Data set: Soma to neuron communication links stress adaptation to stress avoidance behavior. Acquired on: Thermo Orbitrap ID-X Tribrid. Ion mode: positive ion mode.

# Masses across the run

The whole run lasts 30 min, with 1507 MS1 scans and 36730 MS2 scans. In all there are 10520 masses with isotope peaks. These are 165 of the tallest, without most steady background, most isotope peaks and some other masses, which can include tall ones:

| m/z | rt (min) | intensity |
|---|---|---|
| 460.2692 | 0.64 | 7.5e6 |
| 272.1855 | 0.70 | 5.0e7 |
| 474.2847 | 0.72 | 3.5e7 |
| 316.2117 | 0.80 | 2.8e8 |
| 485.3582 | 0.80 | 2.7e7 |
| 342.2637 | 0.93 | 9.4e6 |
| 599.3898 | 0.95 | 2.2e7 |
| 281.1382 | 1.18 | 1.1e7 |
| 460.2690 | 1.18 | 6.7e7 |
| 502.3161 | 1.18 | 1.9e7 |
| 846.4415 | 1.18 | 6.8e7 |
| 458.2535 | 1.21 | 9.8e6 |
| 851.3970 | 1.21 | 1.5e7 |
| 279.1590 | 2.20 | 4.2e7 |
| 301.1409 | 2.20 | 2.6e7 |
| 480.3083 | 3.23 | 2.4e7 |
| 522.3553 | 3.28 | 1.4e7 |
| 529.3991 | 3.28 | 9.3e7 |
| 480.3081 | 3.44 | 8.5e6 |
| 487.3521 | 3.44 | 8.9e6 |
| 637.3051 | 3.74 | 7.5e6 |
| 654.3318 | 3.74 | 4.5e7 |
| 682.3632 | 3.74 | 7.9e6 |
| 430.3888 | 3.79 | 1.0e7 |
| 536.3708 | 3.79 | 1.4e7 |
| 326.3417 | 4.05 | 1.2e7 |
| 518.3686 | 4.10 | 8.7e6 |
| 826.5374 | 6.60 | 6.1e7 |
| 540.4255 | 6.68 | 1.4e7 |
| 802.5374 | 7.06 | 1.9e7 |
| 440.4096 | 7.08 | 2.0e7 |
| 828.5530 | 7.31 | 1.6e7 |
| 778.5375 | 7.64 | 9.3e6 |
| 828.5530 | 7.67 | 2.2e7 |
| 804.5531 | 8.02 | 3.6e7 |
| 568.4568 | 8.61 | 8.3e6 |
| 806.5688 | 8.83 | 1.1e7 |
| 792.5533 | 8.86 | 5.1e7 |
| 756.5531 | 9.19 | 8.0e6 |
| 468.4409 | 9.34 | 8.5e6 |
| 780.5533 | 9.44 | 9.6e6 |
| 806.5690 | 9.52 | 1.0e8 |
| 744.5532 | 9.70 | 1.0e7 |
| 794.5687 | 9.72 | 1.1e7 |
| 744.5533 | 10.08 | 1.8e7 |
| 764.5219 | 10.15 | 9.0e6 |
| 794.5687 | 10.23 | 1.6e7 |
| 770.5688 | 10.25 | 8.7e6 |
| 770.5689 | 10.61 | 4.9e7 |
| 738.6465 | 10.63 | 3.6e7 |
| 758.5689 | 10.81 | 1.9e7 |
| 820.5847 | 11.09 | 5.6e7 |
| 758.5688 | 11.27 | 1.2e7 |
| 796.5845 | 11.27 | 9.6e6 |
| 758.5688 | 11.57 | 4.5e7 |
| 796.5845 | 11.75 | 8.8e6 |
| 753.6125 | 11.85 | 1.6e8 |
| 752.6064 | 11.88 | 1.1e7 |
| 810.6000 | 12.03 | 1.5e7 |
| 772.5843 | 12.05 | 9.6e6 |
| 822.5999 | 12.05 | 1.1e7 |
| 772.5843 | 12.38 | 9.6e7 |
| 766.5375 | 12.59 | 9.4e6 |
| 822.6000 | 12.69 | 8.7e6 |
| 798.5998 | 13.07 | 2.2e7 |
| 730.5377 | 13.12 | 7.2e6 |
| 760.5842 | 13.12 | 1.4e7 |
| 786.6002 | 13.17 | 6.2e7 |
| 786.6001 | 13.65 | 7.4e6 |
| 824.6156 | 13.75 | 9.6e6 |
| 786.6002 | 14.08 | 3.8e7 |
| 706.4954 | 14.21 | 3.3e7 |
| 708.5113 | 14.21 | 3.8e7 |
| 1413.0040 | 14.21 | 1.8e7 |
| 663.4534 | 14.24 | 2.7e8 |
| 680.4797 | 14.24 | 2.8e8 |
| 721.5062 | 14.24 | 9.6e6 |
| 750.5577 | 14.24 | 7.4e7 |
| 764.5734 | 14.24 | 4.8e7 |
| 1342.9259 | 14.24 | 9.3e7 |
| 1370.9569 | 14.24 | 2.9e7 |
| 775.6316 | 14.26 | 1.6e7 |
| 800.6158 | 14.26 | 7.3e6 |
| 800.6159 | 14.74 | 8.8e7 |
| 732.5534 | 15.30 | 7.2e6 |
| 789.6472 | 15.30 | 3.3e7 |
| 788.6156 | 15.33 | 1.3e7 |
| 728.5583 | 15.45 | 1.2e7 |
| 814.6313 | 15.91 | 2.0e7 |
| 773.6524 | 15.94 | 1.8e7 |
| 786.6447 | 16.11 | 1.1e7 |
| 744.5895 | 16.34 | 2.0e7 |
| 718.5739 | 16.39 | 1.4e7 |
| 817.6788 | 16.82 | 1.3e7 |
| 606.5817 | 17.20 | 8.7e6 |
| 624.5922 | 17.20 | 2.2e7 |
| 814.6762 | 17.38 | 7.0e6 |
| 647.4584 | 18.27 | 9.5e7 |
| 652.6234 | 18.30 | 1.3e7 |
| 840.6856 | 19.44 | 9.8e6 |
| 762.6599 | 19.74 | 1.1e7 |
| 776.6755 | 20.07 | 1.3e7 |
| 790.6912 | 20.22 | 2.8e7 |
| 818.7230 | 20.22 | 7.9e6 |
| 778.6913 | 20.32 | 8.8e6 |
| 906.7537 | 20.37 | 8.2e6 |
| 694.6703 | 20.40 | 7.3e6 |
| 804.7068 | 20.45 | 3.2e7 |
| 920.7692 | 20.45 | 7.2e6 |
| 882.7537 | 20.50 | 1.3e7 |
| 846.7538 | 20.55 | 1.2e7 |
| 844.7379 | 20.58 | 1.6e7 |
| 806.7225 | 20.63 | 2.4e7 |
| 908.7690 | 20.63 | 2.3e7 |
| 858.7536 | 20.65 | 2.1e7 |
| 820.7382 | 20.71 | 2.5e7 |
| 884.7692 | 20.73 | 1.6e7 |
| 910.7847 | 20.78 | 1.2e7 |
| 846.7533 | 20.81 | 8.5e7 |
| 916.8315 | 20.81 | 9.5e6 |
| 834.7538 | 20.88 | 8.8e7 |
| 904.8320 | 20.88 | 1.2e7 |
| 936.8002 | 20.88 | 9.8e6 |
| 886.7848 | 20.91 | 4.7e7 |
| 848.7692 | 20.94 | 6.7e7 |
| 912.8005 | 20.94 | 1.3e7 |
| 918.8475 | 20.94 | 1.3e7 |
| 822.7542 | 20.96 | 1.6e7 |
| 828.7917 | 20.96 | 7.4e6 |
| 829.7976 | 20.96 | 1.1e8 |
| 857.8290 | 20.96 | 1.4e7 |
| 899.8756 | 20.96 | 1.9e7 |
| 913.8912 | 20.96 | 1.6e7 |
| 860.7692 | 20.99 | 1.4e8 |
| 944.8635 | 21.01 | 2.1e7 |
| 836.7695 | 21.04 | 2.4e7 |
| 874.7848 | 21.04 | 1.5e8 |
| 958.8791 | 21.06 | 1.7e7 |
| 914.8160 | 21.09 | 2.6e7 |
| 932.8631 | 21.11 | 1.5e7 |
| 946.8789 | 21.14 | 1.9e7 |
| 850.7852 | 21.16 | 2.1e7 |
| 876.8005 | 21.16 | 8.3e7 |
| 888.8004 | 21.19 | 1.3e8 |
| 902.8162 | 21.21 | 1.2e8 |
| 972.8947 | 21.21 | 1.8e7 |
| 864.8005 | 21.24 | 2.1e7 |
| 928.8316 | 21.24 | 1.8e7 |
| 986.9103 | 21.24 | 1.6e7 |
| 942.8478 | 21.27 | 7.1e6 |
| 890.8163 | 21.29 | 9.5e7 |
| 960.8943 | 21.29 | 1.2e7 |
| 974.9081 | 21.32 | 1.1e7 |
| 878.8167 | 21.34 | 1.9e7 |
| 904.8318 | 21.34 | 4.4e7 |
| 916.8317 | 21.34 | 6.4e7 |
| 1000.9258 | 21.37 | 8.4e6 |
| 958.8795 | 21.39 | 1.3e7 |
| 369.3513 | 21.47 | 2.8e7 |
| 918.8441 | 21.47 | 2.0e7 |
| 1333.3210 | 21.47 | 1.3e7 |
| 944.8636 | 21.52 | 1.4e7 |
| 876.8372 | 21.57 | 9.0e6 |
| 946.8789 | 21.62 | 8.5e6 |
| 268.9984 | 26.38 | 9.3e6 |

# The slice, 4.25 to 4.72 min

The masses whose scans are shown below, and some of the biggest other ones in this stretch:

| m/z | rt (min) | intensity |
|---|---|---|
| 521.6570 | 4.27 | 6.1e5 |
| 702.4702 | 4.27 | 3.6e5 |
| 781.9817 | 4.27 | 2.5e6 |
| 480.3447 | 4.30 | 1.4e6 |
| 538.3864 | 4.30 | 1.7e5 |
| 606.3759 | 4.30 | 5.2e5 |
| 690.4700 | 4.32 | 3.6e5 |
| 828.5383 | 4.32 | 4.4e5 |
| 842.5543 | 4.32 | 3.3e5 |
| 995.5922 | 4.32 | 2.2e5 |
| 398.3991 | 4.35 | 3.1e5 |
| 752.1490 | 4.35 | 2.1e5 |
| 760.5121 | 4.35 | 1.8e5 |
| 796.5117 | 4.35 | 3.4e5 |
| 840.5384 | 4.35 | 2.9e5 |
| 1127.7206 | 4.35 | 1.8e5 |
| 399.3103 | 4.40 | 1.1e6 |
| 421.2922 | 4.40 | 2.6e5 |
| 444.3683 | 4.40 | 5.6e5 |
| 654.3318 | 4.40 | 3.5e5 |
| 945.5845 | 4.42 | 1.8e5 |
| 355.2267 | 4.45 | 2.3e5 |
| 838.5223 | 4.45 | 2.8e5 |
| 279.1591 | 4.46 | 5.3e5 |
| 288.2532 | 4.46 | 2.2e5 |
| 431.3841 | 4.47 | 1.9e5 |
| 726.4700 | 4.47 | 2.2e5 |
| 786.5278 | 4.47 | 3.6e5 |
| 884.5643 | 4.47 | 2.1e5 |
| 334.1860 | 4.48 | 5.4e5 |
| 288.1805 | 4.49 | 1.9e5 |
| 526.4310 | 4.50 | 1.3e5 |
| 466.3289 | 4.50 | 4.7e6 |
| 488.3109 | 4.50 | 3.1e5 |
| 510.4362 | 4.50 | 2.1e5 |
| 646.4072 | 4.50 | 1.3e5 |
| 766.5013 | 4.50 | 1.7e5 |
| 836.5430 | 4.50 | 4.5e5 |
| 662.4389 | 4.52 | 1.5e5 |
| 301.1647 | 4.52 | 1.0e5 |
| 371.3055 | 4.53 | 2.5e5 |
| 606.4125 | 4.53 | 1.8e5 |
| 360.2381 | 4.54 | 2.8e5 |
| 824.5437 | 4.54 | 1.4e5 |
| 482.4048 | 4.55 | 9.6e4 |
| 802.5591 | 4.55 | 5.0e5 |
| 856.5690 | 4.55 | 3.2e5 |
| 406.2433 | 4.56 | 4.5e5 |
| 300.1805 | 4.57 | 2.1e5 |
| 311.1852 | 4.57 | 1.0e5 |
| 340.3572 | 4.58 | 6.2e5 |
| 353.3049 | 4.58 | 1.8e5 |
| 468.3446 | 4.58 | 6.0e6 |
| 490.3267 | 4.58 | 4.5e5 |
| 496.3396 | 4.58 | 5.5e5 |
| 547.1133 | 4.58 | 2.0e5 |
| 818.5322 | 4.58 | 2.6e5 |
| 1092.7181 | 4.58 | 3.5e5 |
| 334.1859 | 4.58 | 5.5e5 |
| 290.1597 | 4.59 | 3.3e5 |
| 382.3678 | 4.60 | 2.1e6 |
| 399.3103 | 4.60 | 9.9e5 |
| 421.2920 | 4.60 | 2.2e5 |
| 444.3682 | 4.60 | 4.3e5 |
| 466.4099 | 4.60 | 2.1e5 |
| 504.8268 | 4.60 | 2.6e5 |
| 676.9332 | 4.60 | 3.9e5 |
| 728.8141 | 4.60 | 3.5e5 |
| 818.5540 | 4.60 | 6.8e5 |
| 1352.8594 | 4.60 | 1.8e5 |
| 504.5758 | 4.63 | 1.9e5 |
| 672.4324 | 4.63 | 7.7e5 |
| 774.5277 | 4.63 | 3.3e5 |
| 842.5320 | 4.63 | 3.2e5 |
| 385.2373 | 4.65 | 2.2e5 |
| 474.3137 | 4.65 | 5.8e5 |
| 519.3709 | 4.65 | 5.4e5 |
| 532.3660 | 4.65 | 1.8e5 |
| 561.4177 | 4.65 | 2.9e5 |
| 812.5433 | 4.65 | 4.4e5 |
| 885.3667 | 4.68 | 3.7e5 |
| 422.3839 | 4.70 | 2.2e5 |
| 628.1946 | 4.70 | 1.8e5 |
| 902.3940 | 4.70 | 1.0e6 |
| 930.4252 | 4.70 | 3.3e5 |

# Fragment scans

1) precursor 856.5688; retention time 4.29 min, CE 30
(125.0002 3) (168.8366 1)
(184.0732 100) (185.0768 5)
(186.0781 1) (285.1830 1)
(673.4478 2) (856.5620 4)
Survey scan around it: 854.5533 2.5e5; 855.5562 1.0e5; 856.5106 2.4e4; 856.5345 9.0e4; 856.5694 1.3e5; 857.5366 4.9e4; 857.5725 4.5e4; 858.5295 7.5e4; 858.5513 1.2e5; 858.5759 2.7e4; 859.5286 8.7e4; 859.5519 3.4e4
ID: Best ion formula, uncertain: C46H83NO11P+.
Peak assignments: m/z 184.0732 C5H15NO4P+ | m/z 856.5620 C46H83NO11P+ (precursor)

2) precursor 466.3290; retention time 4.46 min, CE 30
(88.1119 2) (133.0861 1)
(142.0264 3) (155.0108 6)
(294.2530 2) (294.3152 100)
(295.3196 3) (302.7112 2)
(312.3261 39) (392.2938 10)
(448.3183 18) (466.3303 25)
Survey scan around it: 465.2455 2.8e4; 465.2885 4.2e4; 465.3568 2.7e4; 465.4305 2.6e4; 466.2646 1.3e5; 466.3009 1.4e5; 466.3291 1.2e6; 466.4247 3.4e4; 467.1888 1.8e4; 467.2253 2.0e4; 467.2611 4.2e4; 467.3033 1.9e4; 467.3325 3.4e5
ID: Ion C23H49NO6P+, likely [M+H]+ of C23H48NO6P; structure open. Class: Glycerophospholipids.
Peak assignments: m/z 155.0108 C3H8O5P+ | m/z 294.3152 C20H40N+ | m/z 312.3261 C20H42NO+ | m/z 448.3183 C23H47NO5P+ (H2O lost) | m/z 466.3303 C23H49NO6P+ (precursor)

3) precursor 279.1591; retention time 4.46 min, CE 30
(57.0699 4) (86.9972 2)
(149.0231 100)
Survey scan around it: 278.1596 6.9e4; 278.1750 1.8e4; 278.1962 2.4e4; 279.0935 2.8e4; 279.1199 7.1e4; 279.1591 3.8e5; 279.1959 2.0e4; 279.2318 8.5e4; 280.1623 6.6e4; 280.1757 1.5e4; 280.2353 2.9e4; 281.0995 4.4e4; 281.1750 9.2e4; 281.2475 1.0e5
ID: Ion formula C16H23O4+; adduct and structure open. Class: Benzene and substituted derivatives.
Candidates for C16H22O4 [M+H]+, with the chance of each: 32% Dibutyl phthalate, CCCCOC(=O)c1ccccc1C(=O)OCCCC | 7% Diisobutyl phthalate, CC(C)COC(=O)c1ccccc1C(=O)OCC(C)C | 6% Octyl hydrogen phthalate, CCCCCCCCOC(=O)c1ccccc1C(=O)O | 55% not listed
Peak assignments: m/z 149.0231 C8H5O3+

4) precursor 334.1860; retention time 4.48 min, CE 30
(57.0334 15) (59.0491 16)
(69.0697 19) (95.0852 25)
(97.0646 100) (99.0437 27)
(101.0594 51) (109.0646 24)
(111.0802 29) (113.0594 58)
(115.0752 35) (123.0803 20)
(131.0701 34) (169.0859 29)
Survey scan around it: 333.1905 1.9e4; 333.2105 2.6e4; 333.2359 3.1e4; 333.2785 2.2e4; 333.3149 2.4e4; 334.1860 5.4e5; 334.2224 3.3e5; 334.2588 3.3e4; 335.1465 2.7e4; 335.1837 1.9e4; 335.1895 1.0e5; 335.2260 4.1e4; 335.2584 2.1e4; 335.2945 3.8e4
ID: Ion formula C15H28NO7+; adduct and structure open.
Peak assignments: m/z 57.0334 C3H5O+ | m/z 59.0491 C3H7O+ | m/z 69.0697 C5H9+ | m/z 95.0852 C7H11+ | m/z 97.0646 C6H9O+ | m/z 99.0437 C5H7O2+ | m/z 101.0594 C5H9O2+ | m/z 109.0646 C7H9O+ | m/z 111.0802 C7H11O+ | m/z 113.0594 C6H9O2+ | m/z 115.0752 C6H11O2+ | m/z 123.0803 C8H11O+ | m/z 131.0701 C6H11O3+ | m/z 169.0859 C9H13O3+

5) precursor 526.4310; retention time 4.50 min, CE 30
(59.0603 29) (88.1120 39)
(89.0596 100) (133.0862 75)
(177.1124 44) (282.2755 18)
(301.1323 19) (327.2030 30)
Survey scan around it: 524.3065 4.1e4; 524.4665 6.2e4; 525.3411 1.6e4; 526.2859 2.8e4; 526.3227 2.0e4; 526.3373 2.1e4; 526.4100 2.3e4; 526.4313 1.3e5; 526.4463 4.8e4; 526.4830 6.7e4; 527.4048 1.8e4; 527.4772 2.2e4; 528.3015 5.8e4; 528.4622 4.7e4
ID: Ion formula C27H60NO8+; adduct and structure open. Class: Organooxygen compounds.

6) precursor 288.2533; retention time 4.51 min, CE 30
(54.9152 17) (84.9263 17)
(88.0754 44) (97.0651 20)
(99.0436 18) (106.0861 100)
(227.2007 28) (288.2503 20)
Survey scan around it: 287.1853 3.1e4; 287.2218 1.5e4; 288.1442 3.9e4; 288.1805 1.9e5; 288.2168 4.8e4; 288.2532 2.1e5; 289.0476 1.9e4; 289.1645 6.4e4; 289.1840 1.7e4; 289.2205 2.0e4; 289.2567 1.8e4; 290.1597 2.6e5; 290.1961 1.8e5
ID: [M+H]+ of C16H33NO3: Lauryl diethanolamide, CCCCCCCCCCCC(=O)N(CCO)CCO, or an isomer much like it. Class: Fatty Acyls.
Candidates for C16H33NO3 [M+H]+, with the chance of each: 15% Lauryl diethanolamide, CCCCCCCCCCCC(=O)N(CCO)CCO | 85% not listed
Peak assignments: m/z 88.0754 C4H10NO+ | m/z 97.0651 C6H9O+ | m/z 99.0436 C5H7O2+ | m/z 106.0861 C4H12NO2+ | m/z 227.2007 C14H27O2+ (C2H7NO lost) | m/z 288.2503 C16H34NO3+ (precursor)

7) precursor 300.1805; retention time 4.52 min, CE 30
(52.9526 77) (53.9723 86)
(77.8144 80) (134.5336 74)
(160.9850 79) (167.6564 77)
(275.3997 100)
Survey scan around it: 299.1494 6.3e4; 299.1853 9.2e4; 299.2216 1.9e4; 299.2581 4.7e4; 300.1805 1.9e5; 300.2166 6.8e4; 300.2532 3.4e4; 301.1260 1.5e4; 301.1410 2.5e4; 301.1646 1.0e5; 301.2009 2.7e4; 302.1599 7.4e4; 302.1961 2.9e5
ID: Best ion formula, uncertain: C15H26NO5+. This scan alone may not settle the call. Some main peaks are unassigned, so the spectrum may be mixed.

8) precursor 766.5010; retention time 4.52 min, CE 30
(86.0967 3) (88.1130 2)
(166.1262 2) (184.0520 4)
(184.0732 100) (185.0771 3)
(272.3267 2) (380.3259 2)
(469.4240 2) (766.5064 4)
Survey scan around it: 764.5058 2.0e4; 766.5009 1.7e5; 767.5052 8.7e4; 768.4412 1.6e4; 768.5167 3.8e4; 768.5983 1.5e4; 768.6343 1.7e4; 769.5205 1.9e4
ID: Tentatively the lipid PC 34:6;O (C42H72NO9P, [M+H]+).
Peak assignments: m/z 184.0732 C5H15NO4P+ | m/z 766.5064 C42H73NO9P+ (precursor)

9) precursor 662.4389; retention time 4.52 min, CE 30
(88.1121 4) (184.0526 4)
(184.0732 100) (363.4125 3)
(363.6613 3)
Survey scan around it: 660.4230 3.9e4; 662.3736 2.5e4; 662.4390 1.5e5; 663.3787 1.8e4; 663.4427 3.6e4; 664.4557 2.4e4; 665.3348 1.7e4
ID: Likely the lipid PS 28:0 (C34H66NO10P, [M+H-H2O]+).
Peak assignments: m/z 184.0732 C5H15NO4P+

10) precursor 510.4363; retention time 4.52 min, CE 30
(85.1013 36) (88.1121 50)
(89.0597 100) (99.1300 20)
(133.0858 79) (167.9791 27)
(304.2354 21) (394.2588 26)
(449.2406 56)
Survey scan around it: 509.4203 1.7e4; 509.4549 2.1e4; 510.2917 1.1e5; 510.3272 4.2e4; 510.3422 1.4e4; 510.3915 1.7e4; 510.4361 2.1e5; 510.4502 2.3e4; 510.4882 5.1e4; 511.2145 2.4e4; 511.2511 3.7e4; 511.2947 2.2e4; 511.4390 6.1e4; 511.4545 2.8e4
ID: Best ion formula, uncertain: C27H60NO7+. The spectrum may be mixed.
Peak assignments: m/z 85.1013 C6H13+

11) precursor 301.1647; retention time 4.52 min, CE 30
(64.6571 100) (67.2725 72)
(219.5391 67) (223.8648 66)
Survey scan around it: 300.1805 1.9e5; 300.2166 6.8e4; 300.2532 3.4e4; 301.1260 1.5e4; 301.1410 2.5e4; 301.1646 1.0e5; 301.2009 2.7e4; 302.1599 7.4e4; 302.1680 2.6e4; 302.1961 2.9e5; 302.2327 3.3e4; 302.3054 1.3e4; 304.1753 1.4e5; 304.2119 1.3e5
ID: Best ion formula, uncertain: C15H25O6+. Another ion of the same compound would help confirm this. Some main peaks are unassigned, so the spectrum may be mixed.

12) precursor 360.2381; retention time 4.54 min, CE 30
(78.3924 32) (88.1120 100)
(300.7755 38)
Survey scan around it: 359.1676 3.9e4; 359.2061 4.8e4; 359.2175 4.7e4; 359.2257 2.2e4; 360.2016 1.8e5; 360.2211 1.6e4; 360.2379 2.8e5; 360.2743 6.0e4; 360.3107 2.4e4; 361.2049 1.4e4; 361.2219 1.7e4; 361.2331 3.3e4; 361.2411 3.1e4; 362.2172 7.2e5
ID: Best ion formula, uncertain: C18H34NO6+. This scan alone may not settle the call. The spectrum may be mixed.
Peak assignments: m/z 88.1120 C5H14N+

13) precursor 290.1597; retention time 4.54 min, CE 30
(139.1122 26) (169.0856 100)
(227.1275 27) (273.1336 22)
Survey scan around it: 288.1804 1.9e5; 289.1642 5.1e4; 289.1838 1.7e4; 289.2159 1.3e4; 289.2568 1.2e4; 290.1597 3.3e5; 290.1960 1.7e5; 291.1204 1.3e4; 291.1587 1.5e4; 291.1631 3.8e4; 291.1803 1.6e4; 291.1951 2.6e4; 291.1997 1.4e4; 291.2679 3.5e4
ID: Ion formula C13H24NO6+; adduct and structure open.
Peak assignments: m/z 139.1122 C9H15O+ | m/z 169.0856 C9H13O3+ | m/z 227.1275 C12H19O4+ (CH5NO2 lost) | m/z 273.1336 C13H21O6+ (NH3 lost)

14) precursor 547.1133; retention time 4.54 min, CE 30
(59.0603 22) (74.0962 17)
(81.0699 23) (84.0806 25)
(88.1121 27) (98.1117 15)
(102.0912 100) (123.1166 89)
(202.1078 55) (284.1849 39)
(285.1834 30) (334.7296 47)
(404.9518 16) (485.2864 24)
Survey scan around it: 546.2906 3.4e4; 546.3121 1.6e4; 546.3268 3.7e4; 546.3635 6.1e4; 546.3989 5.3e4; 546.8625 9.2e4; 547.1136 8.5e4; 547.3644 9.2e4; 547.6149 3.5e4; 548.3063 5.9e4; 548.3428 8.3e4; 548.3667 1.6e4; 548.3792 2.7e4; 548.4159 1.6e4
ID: By mass alone: 123.1166 C9H15+, 102.0912 C5H12NO+, 88.1121 C5H14N+, 84.0806 C5H10N+, 81.0699 C6H9+, 74.0962 C4H12N+, 59.0603 C2H7N2+. Possible markers: 84.0806 (lysine or pipecolate immonium). No confident formula. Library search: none. The spectrum may be mixed.

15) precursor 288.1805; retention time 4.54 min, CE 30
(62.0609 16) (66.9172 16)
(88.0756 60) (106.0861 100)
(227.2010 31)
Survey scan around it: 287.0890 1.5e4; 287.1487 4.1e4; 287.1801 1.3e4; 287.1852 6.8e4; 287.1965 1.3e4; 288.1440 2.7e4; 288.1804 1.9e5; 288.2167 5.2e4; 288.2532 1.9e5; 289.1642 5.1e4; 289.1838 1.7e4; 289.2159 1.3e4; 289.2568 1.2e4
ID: Ion formula C14H26NO5+; adduct and structure open. This scan alone may not settle the call. The spectrum may be mixed.
Candidates for C14H25NO5 [M+H]+, with the chance of each: 28% O=C(O)CC1(CC(=O)N(CCO)CCO)CCCCC1 | 72% not listed
Peak assignments: m/z 62.0609 C2H8NO+ | m/z 88.0756 C4H10NO+ | m/z 106.0861 C4H12NO2+

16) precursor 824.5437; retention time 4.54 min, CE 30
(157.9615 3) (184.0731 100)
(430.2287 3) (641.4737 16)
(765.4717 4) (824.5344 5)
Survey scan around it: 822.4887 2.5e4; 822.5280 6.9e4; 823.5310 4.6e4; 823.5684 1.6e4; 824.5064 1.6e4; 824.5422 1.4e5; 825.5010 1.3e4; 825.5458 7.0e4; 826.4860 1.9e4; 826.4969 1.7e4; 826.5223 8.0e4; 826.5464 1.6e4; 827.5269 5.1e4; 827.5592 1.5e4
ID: Best ion formula, uncertain: C45H79NO10P+. Class: Glycerophospholipids.
Peak assignments: m/z 184.0731 C5H15NO4P+ | m/z 641.4737 C33H70O9P+ | m/z 824.5344 C45H79NO10P+ (precursor)

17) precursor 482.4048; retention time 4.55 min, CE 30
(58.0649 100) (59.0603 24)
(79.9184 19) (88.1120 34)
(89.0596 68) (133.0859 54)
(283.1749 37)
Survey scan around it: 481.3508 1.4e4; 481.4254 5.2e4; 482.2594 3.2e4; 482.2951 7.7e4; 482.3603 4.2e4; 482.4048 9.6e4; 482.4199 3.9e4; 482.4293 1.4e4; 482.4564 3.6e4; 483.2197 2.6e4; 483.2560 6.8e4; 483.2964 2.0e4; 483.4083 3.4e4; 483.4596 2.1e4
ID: Best ion formula, uncertain: C25H56NO7+. The spectrum may be mixed.
Peak assignments: m/z 283.1749 C12H27O7+

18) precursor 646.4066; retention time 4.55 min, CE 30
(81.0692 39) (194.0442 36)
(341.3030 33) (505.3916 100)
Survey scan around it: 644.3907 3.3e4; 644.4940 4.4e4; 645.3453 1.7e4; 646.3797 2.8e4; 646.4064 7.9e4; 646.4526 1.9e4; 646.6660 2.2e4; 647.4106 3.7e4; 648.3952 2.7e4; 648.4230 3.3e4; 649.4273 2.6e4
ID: Best ion formula, uncertain: C33H61NO9P+. This scan alone may not settle the call.

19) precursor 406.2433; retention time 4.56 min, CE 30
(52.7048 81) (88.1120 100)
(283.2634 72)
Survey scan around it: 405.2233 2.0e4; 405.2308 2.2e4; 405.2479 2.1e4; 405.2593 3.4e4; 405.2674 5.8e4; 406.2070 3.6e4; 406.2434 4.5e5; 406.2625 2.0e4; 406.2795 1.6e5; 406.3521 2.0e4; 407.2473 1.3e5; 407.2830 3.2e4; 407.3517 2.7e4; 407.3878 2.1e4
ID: Best ion formula, uncertain: C19H36NO8+. This scan alone may not settle the call.
Peak assignments: m/z 88.1120 C5H14N+

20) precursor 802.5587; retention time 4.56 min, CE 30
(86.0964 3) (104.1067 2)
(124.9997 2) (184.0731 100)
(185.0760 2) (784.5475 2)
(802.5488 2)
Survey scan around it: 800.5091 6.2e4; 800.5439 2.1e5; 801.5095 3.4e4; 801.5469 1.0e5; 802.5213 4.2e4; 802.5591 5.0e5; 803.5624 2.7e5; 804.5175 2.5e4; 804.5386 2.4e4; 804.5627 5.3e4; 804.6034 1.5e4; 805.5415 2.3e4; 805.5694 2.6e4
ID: Best ion formula, uncertain: C43H81NO10P+.
Peak assignments: m/z 184.0731 C5H15NO4P+ | m/z 802.5488 C43H81NO10P+ (precursor)

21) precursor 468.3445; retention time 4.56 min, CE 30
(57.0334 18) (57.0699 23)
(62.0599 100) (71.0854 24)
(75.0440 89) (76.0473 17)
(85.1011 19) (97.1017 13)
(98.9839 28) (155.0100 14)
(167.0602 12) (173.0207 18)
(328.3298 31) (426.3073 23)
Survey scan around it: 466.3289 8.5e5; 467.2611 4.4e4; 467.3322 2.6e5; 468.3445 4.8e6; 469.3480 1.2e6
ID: Ion C23H51NO6P+, likely [M+H]+ of C23H50NO6P; structure open. Class: Glycerophospholipids.
Peak assignments: m/z 57.0334 C3H5O+ | m/z 57.0699 C4H9+ | m/z 62.0599 C2H8NO+ | m/z 71.0854 C5H11+ | m/z 75.0440 C3H7O2+ | m/z 85.1011 C6H13+ | m/z 97.1017 C7H13+ | m/z 98.9839 H4O4P+ | m/z 155.0100 C3H8O5P+ | m/z 173.0207 C3H10O6P+

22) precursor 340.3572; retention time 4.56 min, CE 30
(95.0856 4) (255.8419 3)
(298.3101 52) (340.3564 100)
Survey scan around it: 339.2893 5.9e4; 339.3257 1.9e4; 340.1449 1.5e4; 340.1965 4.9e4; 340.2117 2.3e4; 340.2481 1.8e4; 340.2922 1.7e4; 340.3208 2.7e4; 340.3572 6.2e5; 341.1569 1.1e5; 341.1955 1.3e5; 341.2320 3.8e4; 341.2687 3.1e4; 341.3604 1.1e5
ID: Ion formula C22H46NO+; adduct and structure open.
Peak assignments: m/z 95.0856 C7H11+ | m/z 298.3101 C19H40NO+ (C3H6 lost) | m/z 340.3564 C22H46NO+ (precursor)

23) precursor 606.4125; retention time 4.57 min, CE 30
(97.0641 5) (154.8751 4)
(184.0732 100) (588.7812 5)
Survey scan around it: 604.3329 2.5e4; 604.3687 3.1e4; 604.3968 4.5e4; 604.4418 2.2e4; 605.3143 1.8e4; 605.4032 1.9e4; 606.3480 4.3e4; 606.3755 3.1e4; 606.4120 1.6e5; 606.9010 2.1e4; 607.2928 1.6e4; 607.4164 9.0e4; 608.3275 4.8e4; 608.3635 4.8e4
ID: Ion formula C31H61NO8P+; adduct and structure open. Class: Glycerophospholipids.
Peak assignments: m/z 97.0641 C6H9O+ | m/z 184.0732 C5H15NO4P+

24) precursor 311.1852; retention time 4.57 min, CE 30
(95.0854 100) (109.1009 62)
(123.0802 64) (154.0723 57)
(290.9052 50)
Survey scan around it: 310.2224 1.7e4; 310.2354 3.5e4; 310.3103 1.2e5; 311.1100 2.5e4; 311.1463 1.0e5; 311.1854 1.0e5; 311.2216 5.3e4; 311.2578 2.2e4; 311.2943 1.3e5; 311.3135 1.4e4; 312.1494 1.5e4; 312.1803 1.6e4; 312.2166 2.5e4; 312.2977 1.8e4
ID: Best ion formula, uncertain: C17H27O5+. This spectrum alone may not be enough to confirm it. The spectrum may be mixed.
Peak assignments: m/z 95.0854 C7H11+ | m/z 109.1009 C8H13+ | m/z 123.0802 C8H11O+

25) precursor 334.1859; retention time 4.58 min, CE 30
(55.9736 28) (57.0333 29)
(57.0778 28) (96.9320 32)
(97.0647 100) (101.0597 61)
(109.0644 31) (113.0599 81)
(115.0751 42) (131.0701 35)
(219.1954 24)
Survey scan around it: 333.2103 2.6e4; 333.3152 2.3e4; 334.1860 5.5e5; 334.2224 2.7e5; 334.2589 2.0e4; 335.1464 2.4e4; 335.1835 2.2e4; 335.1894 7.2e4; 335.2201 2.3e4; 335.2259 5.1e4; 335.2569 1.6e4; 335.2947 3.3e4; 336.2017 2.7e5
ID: Ion formula C15H28NO7+; adduct and structure open.
Peak assignments: m/z 57.0333 C3H5O+ | m/z 97.0647 C6H9O+ | m/z 101.0597 C5H9O2+ | m/z 109.0644 C7H9O+ | m/z 113.0599 C6H9O2+ | m/z 115.0751 C6H11O2+ | m/z 131.0701 C6H11O3+ | m/z 219.1954 C12H27O3+

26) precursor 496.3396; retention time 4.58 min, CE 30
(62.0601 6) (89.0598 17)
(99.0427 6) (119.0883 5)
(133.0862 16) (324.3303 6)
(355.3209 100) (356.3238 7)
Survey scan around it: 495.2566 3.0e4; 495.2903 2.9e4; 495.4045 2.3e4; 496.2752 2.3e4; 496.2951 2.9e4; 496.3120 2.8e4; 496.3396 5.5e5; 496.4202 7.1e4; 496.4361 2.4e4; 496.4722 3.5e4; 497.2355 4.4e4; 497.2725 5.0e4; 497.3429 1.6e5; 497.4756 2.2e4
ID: Fragments are those of a lysophosphatidylethanolamine. Mass fits LPE 19:0, C24H50NO7P, as [M+H]+.
Peak assignments: m/z 62.0601 C2H8NO+ | m/z 355.3209 C22H43O3+

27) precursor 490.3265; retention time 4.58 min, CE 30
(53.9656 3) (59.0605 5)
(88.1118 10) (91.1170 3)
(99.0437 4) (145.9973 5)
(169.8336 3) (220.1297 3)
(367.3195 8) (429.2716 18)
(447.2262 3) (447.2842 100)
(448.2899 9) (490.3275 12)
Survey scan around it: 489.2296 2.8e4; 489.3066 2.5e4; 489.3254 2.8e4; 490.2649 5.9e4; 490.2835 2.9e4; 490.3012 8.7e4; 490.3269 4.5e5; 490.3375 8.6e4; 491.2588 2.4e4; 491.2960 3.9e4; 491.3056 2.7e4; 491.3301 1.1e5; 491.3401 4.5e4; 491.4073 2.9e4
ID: Comes out with scan 21, and together they fit one molecule, C23H50NO6P, as [M+H]+ there and [M+Na]+ here. Likely the lipid LPE O-18:0 (C23H50NO6P, [M+Na]+).
Peak assignments: m/z 88.1118 C5H14N+ | m/z 145.9973 C2H6NNaO3P+ | m/z 447.2842 C21H45NaO6P+ (C2H5N lost) | m/z 490.3275 C23H50NNaO6P+ (precursor)

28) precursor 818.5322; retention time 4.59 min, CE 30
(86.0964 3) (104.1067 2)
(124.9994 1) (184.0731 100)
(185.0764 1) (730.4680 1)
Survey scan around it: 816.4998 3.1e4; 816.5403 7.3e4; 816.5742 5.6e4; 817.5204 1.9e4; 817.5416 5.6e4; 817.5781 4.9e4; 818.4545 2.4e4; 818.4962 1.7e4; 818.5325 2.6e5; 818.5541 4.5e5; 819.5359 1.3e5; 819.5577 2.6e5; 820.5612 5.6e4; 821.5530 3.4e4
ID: Lipid PC 38:8;O (C46H76NO9P, [M+H]+); chains and positions are not fixed.
Peak assignments: m/z 184.0731 C5H15NO4P+

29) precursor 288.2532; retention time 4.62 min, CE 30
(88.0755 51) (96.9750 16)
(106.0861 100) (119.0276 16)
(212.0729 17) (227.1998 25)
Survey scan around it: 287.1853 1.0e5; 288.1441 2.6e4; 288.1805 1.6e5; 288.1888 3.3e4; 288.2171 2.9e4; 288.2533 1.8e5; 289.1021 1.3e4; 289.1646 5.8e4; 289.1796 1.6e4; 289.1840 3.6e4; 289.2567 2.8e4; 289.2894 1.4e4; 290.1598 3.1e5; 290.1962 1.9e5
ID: [M+H]+ of C16H33NO3: Lauryl diethanolamide, CCCCCCCCCCCC(=O)N(CCO)CCO, or an isomer much like it. Class: Fatty Acyls.
Candidates for C16H33NO3 [M+H]+, with the chance of each: 16% Lauryl diethanolamide, CCCCCCCCCCCC(=O)N(CCO)CCO | 84% not listed
Peak assignments: m/z 88.0755 C4H10NO+ | m/z 106.0861 C4H12NO2+ | m/z 227.1998 C14H27O2+ (C2H7NO lost)

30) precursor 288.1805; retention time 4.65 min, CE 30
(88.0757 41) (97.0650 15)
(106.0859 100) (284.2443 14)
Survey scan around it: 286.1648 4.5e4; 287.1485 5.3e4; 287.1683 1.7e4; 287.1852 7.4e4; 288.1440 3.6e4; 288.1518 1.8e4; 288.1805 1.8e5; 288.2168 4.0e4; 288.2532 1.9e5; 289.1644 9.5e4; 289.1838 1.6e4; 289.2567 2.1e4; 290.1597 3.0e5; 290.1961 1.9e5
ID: Ion formula C14H26NO5+; adduct and structure open.
Peak assignments: m/z 88.0757 C4H10NO+ | m/z 97.0650 C6H9O+ | m/z 106.0859 C4H12NO2+

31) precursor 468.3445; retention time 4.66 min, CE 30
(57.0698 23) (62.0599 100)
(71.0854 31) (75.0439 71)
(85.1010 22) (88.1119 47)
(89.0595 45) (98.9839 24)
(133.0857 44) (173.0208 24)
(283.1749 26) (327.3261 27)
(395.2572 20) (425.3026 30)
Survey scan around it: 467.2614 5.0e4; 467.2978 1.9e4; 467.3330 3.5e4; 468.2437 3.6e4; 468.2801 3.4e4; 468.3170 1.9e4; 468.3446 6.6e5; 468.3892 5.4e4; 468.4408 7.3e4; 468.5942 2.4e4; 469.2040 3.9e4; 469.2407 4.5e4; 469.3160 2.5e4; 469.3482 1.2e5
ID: Appears at about the same time as scan 27, and the two masses fit one molecule, C23H50NO6P, as [M+Na]+ there and [M+H]+ here. That would make the ion C23H51NO6P+.
Peak assignments: m/z 57.0698 C4H9+ | m/z 62.0599 C2H8NO+ | m/z 71.0854 C5H11+ | m/z 75.0439 C3H7O2+ | m/z 85.1010 C6H13+ | m/z 88.1119 C5H14N+ | m/z 98.9839 H4O4P+ | m/z 173.0208 C3H10O6P+ | m/z 327.3261 C21H43O2+ | m/z 425.3026 C21H46O6P+ (C2H5N lost)

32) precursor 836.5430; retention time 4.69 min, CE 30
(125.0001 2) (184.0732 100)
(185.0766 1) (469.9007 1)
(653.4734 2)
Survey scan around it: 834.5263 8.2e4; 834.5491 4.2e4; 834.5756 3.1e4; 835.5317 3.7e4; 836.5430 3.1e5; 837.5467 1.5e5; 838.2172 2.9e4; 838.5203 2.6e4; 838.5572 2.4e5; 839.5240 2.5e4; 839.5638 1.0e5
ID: Tentatively CCCc1oc(CCCCCCCCC(=O)OCC(COP(=O)([O-])OCC[N+](C)(C)C)OC(=O)CCCC=CCC=CCC=CCC=CCCCCCO)c(C)c1C or a related isomer (C46H78NO10P, [M+H]+). Class: Glycerophospholipids.
Peak assignments: m/z 184.0732 C5H15NO4P+

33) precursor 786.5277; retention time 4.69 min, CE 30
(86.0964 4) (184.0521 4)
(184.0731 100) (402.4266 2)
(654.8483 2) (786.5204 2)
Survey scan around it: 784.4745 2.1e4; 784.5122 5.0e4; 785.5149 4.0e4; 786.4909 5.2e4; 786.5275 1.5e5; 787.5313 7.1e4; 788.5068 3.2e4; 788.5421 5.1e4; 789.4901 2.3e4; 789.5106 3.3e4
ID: Ion formula C42H77NO10P+; adduct and structure open. Class: Glycerophospholipids.
Peak assignments: m/z 184.0731 C5H15NO4P+ | m/z 786.5204 C42H77NO10P+ (precursor)

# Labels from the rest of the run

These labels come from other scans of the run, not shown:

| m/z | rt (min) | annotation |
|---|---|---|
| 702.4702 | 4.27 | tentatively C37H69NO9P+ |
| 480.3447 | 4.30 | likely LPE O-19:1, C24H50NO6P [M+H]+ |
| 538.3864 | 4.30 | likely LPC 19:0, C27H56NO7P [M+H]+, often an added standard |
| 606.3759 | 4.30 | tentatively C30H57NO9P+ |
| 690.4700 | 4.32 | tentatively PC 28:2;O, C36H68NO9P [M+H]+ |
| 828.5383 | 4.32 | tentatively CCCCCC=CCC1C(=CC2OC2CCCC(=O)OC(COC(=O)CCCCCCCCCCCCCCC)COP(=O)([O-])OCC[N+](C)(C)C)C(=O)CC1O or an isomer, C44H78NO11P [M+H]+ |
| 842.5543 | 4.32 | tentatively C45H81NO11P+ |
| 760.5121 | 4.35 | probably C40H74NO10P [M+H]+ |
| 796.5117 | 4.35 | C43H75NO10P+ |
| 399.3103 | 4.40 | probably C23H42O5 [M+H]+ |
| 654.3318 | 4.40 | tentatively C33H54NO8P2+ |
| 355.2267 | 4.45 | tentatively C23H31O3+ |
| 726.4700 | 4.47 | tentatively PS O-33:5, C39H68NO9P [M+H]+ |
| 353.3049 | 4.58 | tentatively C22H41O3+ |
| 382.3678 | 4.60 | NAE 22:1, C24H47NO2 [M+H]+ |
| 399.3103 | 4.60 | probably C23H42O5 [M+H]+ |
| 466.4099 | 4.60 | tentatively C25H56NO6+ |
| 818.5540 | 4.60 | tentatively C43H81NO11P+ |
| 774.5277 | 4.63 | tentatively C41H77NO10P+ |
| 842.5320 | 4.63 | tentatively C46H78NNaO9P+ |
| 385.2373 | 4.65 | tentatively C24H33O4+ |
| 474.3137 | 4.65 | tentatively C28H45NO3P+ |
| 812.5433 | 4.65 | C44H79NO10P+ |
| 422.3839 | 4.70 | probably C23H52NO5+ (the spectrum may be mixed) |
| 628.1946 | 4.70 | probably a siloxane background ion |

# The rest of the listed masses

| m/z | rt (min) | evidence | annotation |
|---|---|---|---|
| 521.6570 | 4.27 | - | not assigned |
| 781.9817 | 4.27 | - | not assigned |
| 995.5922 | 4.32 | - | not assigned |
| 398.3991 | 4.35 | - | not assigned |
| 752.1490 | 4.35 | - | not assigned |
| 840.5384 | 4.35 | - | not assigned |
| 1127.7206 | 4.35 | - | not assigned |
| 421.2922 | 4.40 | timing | probably [M+Na]+ of the molecule that gives 399.3103 (C23H42O5) |
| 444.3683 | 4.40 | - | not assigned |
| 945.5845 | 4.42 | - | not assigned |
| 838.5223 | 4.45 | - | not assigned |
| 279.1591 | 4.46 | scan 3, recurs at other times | C16H23O4+ (perhaps background, or a peak's tail) |
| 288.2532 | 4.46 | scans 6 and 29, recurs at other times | Lauryl diethanolamide or an isomer, C16H33NO3 [M+H]+, usually a lab contaminant (perhaps background, or a peak's tail) |
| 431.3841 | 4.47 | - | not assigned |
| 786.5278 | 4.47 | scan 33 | C42H77NO10P+ |
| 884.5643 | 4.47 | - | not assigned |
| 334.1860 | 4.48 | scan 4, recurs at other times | C15H28NO7+ (perhaps background, or a peak's tail) |
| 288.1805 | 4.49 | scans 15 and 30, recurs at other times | probably C14H26NO5+ (the spectrum may be mixed) (perhaps background, or a peak's tail) |
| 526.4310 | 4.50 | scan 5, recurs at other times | C27H60NO8+ (perhaps background, or a peak's tail) |
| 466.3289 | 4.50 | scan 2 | probably C23H48NO6P [M+H]+ |
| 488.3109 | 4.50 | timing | probably [M+Na]+ of the molecule that gives 466.3289 (C23H48NO6P) |
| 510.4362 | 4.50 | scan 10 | tentatively C27H60NO7+ (the spectrum may be mixed) |
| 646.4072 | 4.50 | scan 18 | tentatively C33H61NO9P+ |
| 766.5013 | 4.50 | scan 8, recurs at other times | tentatively PC 34:6;O, C42H72NO9P [M+H]+ (perhaps background, or a peak's tail) |
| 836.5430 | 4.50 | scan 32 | tentatively CCCc1oc(CCCCCCCCC(=O)OCC(COP(=O)([O-])OCC[N+](C)(C)C)OC(=O)CCCC=CCC=CCC=CCC=CCCCCCO)c(C)c1C or an isomer, C46H78NO10P [M+H]+ |
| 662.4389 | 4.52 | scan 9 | likely PS 28:0, C34H66NO10P [M+H-H2O]+ |
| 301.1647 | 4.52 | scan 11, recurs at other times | tentatively C15H25O6+ (the spectrum may be mixed) (perhaps background, or a peak's tail) |
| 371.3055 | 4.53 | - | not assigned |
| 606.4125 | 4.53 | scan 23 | C31H61NO8P+ |
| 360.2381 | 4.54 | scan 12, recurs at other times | tentatively C18H34NO6+ (the spectrum may be mixed) (perhaps background, or a peak's tail) |
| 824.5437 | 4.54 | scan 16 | tentatively C45H79NO10P+ |
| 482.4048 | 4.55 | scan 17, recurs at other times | tentatively C25H56NO7+ (the spectrum may be mixed) (perhaps background, or a peak's tail) |
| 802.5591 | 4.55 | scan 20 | tentatively C43H81NO10P+ |
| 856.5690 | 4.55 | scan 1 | tentatively C46H83NO11P+ |
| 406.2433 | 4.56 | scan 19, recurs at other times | tentatively C19H36NO8+ (perhaps background, or a peak's tail) |
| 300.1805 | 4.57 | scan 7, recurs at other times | tentatively C15H26NO5+ (the spectrum may be mixed) (perhaps background, or a peak's tail) |
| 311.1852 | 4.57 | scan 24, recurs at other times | tentatively C17H27O5+ (the spectrum may be mixed) (perhaps background, or a peak's tail) |
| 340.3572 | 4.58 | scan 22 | C22H46NO+ |
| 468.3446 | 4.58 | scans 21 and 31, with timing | probably [M+H]+ of the molecule that gives 490.3267 (likely LPE O-18:0) |
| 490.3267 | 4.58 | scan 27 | likely LPE O-18:0, C23H50NO6P [M+Na]+ |
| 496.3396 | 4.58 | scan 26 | LPE 19:0, C24H50NO7P [M+H]+ |
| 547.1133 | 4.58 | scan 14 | not assigned |
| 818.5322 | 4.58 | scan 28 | PC 38:8;O, C46H76NO9P [M+H]+ |
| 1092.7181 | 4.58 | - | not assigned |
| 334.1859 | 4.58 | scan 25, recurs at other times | C15H28NO7+ (perhaps background, or a peak's tail) |
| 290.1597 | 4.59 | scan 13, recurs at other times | C13H24NO6+ (perhaps background, or a peak's tail) |
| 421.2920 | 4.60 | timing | probably [M+Na]+ of the molecule that gives 399.3103 (C23H42O5) |
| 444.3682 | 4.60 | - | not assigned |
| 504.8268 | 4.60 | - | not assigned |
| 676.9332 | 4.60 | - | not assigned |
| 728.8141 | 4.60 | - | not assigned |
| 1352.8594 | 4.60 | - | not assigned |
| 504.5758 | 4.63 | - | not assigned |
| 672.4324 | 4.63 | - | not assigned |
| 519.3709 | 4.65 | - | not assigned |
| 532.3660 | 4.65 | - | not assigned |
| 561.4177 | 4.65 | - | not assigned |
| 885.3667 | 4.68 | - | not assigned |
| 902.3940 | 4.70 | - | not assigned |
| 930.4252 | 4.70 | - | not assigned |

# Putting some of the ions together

- At 4.40 min, 2 masses probably come from one molecule, C23H42O5: 399.3103 [M+H]+ and 421.2922 [M+Na]+.
- At 4.50 min, 2 masses probably come from one molecule, C23H48NO6P: 466.3289 [M+H]+ and 488.3109 [M+Na]+.
- At 4.58 min, 2 masses probably come from one molecule, likely LPE O-18:0 (C23H50NO6P): 490.3267 [M+Na]+ and 468.3446 [M+H]+.
- At 4.60 min, 2 masses probably come from one molecule, C23H42O5: 399.3103 [M+H]+ and 421.2920 [M+Na]+.